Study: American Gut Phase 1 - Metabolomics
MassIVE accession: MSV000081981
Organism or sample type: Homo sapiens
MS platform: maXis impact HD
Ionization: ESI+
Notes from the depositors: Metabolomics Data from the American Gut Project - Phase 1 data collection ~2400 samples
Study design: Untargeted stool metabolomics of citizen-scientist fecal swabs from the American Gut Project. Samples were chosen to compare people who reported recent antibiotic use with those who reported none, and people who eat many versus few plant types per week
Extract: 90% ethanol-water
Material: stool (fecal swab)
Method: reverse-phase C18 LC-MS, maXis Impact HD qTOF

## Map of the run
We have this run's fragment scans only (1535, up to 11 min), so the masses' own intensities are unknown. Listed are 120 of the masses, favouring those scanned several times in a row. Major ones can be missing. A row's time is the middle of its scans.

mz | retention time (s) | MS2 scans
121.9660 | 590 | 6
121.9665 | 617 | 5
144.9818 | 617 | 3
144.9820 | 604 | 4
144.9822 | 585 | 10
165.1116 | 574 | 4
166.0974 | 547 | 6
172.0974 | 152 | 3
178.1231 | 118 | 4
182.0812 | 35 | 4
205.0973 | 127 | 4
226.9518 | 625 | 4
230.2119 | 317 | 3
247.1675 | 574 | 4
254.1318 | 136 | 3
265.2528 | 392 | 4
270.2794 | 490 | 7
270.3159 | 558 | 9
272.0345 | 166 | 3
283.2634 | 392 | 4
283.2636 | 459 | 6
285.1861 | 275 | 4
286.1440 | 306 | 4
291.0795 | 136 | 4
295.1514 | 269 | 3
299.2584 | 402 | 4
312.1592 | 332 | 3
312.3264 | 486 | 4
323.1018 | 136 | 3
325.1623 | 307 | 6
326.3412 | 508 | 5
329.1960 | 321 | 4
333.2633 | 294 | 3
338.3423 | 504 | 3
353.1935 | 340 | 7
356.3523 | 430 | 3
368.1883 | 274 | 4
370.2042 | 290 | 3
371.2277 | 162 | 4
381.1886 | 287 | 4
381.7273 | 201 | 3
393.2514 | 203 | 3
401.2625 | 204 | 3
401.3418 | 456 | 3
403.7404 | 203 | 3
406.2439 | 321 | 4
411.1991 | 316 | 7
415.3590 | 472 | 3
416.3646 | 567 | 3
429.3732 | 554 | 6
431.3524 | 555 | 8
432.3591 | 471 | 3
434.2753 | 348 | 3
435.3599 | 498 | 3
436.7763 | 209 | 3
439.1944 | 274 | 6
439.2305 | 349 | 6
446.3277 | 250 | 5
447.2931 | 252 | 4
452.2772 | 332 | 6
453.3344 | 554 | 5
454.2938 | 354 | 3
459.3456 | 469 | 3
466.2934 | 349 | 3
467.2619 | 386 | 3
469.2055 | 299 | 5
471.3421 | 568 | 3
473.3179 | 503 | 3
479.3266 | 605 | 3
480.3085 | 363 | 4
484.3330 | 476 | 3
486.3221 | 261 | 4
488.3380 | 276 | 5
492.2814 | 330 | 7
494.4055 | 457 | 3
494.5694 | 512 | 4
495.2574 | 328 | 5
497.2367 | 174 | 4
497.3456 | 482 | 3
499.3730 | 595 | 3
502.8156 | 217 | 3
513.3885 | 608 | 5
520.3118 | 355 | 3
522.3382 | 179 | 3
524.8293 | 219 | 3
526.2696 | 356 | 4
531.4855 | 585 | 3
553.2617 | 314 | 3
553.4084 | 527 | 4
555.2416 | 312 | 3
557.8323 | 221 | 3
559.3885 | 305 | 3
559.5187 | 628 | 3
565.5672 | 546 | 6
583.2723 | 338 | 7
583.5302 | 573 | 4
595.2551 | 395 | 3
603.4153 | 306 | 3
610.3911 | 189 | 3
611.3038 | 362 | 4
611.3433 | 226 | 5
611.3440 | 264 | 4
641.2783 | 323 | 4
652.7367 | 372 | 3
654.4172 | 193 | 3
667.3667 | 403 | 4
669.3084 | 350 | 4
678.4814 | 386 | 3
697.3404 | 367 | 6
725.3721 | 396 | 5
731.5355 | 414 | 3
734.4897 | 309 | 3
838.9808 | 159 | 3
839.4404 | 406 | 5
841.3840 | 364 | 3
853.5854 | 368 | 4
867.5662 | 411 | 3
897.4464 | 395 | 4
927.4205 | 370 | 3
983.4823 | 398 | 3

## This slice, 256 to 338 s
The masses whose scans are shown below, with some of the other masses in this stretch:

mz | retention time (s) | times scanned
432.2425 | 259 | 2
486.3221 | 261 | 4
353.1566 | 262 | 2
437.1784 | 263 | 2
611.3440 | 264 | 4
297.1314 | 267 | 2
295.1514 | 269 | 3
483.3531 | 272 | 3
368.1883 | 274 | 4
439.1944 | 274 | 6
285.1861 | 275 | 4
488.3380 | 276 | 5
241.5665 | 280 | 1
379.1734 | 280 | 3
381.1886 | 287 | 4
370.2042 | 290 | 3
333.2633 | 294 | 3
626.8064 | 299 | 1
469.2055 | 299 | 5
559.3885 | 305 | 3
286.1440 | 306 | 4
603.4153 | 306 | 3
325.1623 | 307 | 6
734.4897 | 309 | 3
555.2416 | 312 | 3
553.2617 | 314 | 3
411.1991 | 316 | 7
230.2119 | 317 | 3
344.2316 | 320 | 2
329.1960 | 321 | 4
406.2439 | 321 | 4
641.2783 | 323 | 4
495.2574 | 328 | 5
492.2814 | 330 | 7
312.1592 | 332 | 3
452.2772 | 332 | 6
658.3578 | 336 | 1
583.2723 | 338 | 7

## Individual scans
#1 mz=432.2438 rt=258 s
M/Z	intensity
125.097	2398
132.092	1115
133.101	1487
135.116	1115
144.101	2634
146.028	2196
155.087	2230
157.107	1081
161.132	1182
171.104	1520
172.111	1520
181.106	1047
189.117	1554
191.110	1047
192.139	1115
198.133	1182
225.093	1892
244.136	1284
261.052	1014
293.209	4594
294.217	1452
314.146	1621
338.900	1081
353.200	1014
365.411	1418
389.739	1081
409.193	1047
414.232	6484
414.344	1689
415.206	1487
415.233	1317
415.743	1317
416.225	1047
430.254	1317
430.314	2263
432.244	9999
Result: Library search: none. No confident formula. Losses from the precursor: H2O to 414.232. Low-mass fragments fit 161.132 C12H17+, 135.116 C10H15+, 133.101 C10H13+.

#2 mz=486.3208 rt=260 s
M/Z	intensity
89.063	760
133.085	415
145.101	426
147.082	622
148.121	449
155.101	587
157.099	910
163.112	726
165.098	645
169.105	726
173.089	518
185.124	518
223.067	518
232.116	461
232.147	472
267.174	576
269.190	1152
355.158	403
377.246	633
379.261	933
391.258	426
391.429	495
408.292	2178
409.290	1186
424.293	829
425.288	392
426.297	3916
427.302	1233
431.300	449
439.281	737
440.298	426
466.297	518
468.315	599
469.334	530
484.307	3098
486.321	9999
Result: Ion formula probably C29H44NO5+.

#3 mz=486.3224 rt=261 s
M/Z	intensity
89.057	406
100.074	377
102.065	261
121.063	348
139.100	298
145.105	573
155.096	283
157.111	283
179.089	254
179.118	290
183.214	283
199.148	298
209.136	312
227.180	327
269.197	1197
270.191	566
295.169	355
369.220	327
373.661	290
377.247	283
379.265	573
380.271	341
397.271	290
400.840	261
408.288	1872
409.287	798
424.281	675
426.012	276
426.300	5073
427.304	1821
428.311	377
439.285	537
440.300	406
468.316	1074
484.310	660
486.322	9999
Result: Ion formula probably C29H44NO5+. Confidence 0.83.
Assigned peaks: m/z 199.148 C15H19+ | m/z 295.169 C20H23O2+ | m/z 369.220 C27H29O+ | m/z 377.247 C26H33O2+ | m/z 397.271 C26H37O3+ (loss of C3H7NO2) | m/z 408.288 C27H38NO2+ (loss of C2H6O3) | m/z 424.281 C27H38NO3+ (loss of C2H6O2) | m/z 426.300 C27H40NO3+ (loss of C2H4O2) | m/z 439.285 C28H39O4+ (loss of CH5NO) | m/z 486.322 C29H44NO5+ precursor
Structure candidates for C29H43NO5 [M+H]+, most likely first: CC(=O)OC12CCC3C4CC=C5CC(O)CCC5(C)C4C(=O)C3C1(C)N1CC(C)CC(O)C1C2C: 15% | other: 85%

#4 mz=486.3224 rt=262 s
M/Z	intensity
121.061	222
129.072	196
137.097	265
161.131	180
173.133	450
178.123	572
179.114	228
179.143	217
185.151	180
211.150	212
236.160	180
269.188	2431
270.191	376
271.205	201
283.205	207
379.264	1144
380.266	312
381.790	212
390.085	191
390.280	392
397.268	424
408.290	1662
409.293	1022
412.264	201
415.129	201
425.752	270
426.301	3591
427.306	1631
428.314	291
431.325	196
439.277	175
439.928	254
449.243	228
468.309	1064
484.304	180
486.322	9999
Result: Likely formula C29H43NO5 ([M+H]+, ion C29H44NO5+). Confidence 0.80.
Assigned peaks: m/z 179.143 C12H19O+ | m/z 269.188 C19H25O+ | m/z 271.205 C19H27O+ | m/z 283.205 C20H27O+ | m/z 379.264 C26H35O2+ | m/z 390.280 C27H36NO+ | m/z 408.290 C27H38NO2+ (loss of C2H6O3) | m/z 409.293 C24H41O5+ (loss of C5H3N) | m/z 426.301 C27H40NO3+ (loss of C2H4O2) | m/z 428.314 C27H42NO3+ (loss of C2H2O2) | m/z 468.309 C29H42NO4+ (loss of H2O) | m/z 486.322 C29H44NO5+ precursor

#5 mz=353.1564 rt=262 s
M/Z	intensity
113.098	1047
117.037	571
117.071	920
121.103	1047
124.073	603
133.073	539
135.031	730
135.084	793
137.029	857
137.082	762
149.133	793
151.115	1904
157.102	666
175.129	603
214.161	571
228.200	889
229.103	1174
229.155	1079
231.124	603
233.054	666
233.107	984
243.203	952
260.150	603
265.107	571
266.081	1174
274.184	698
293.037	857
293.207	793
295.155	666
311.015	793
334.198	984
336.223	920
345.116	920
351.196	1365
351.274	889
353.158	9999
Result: Ion formula probably C16H26NaO7+. This scan alone may not settle the call.

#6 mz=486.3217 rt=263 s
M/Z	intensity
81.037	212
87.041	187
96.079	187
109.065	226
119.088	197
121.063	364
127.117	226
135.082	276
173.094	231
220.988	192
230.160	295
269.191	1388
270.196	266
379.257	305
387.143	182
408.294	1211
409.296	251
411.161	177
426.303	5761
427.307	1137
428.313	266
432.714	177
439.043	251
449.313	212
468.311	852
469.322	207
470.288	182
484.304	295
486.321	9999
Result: Ion formula probably C29H44NO5+. This scan alone may not settle the call.

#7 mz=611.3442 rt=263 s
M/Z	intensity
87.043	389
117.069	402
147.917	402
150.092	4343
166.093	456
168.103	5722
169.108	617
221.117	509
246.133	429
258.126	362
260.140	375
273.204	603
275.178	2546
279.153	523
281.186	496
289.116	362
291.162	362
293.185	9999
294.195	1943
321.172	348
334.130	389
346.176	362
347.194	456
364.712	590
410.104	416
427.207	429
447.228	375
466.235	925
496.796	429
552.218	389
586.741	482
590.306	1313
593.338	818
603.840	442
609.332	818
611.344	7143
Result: Ion formula probably C33H47N4O7+. This scan alone may not settle the call. Confidence 0.72.
Assigned peaks: m/z 117.069 C9H9+ | m/z 150.092 C9H12NO+ | m/z 221.117 C13H17O3+ | m/z 246.133 C11H20NO5+ | m/z 275.178 C21H23+ | m/z 279.153 C11H23N2O6+ | m/z 281.186 C15H25N2O3+ | m/z 293.185 C16H25N2O3+ | m/z 294.195 C19H24N3+ | m/z 347.194 C19H27N2O4+ | m/z 611.344 C33H47N4O7+ precursor

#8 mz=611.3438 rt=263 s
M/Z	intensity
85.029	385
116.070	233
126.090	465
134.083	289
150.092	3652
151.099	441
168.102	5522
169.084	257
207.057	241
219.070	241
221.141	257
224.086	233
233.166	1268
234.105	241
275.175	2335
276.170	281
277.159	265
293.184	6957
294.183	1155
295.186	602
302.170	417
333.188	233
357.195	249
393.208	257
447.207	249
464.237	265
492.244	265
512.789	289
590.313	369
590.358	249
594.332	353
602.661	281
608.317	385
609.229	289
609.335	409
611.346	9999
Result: Likely formula C33H46N4O7 ([M+H]+, ion C33H47N4O7+). This scan alone may not settle the call. Confidence 0.75.
Assigned peaks: m/z 85.029 C4H5O2+ | m/z 150.092 C9H12NO+ | m/z 168.102 C9H14NO2+ | m/z 275.175 C16H23N2O2+ | m/z 276.170 C15H22N3O2+ | m/z 293.184 C16H25N2O3+ | m/z 302.170 C13H24N3O5+ | m/z 611.346 C33H47N4O7+ precursor

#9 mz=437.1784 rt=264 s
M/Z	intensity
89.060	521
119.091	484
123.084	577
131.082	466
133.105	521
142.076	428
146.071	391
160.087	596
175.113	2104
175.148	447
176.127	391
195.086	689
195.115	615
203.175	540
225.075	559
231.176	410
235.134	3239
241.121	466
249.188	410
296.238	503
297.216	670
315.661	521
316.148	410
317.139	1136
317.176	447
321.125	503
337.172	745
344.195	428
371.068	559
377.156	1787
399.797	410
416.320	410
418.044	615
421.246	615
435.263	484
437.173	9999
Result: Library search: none. No confident formula. Losses from the precursor: C2H4O2 to 377.156. Low-mass fragments fit 89.060 C4H9O2+.

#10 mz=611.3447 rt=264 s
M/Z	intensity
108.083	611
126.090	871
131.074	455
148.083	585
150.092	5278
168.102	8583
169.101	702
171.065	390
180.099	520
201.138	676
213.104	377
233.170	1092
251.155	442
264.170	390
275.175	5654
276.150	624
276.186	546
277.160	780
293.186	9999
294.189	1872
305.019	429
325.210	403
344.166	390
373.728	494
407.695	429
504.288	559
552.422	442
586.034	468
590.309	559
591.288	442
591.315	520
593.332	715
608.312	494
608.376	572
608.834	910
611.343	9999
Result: Likely formula C33H46N4O7 ([M+H]+, ion C33H47N4O7+). This scan alone may not settle the call. Confidence 0.72.
Assigned peaks: m/z 168.102 C9H14NO2+ | m/z 169.101 C13H13+ | m/z 201.138 C13H17N2+ | m/z 251.155 C17H19N2+ | m/z 275.175 C16H23N2O2+ | m/z 276.150 C18H18N3+ | m/z 293.186 C16H25N2O3+ | m/z 325.210 C17H29N2O4+ | m/z 593.332 C33H45N4O6+ (loss of H2O) | m/z 611.343 C33H47N4O7+ precursor

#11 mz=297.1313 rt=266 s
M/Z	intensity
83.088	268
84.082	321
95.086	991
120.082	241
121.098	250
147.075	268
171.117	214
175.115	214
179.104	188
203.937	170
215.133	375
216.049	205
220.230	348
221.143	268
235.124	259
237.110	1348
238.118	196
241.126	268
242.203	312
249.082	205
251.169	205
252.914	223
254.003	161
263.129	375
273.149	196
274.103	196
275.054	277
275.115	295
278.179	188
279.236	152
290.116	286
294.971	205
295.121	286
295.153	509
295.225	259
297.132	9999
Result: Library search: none. No confident formula. Losses from the precursor: C2H4O2 to 237.110. Low-mass fragments fit 171.117 C13H15+.

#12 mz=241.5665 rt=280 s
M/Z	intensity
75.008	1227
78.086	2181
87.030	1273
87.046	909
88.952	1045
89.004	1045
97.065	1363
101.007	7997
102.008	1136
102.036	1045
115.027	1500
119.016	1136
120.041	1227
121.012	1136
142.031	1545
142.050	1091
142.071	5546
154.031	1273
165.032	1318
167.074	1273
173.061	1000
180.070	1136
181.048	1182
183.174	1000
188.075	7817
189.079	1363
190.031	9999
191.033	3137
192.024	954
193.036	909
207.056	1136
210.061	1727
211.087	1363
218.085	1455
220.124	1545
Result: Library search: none. No confident formula.

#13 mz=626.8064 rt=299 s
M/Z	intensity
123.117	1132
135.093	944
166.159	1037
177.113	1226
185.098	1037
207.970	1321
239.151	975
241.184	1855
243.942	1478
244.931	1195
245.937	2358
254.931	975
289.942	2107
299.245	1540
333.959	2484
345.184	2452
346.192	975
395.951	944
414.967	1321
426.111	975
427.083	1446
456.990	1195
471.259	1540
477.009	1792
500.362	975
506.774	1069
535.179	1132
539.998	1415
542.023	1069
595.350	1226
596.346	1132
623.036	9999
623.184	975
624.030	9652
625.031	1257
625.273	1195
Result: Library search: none. No confident formula. Low-mass fragments fit 166.159 C11H20N+, 123.117 C9H15+.

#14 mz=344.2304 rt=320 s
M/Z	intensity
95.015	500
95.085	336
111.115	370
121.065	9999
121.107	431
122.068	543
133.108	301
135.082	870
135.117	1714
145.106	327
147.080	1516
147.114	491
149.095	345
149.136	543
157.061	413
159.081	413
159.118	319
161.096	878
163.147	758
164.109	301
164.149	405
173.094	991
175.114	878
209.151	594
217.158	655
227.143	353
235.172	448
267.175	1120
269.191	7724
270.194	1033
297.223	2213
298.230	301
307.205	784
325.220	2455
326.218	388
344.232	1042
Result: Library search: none. No confident formula. Low-mass fragments fit 163.147 C12H19+, 135.117 C10H15+, 121.065 C8H9O+.

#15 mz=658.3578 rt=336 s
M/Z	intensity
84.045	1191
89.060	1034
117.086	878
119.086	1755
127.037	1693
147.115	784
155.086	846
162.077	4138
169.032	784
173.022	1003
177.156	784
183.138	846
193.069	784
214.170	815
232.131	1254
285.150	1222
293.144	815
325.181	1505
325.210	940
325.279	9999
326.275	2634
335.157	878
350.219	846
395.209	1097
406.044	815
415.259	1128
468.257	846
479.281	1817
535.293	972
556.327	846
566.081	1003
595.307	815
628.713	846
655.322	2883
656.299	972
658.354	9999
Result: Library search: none. No confident formula. Low-mass fragments fit 155.086 C12H11+, 119.086 C9H11+, 89.060 C4H9O2+, 84.045 C4H6NO+.

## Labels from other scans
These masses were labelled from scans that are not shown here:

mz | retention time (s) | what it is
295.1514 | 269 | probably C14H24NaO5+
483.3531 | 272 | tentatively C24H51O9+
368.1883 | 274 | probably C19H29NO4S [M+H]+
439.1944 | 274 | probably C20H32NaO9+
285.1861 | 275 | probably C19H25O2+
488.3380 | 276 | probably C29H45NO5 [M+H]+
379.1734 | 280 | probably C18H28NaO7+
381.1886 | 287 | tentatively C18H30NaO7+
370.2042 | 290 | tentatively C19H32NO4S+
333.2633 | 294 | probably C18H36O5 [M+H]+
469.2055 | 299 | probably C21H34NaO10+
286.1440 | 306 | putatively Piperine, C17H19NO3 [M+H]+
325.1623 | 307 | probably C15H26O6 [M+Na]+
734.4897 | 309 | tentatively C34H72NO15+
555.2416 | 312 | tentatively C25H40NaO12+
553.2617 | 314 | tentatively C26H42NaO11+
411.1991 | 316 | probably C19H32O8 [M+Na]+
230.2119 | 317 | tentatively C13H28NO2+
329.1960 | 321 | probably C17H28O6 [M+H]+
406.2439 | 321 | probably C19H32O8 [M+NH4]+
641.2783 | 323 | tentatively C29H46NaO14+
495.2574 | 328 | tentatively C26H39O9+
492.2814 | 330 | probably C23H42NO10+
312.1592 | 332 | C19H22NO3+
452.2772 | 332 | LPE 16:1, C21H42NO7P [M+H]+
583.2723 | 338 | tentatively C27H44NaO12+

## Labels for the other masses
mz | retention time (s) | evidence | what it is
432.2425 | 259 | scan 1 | unlabelled
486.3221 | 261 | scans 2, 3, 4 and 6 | probably C29H43NO5 [M+H]+
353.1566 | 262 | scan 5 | tentatively C16H26NaO7+
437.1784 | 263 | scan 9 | unlabelled
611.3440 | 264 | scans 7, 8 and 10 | probably C33H46N4O7 [M+H]+
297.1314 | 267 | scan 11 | unlabelled
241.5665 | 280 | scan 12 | unlabelled
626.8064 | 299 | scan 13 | unlabelled
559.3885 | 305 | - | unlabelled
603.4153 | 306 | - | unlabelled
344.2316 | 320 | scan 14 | unlabelled
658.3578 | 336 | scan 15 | unlabelled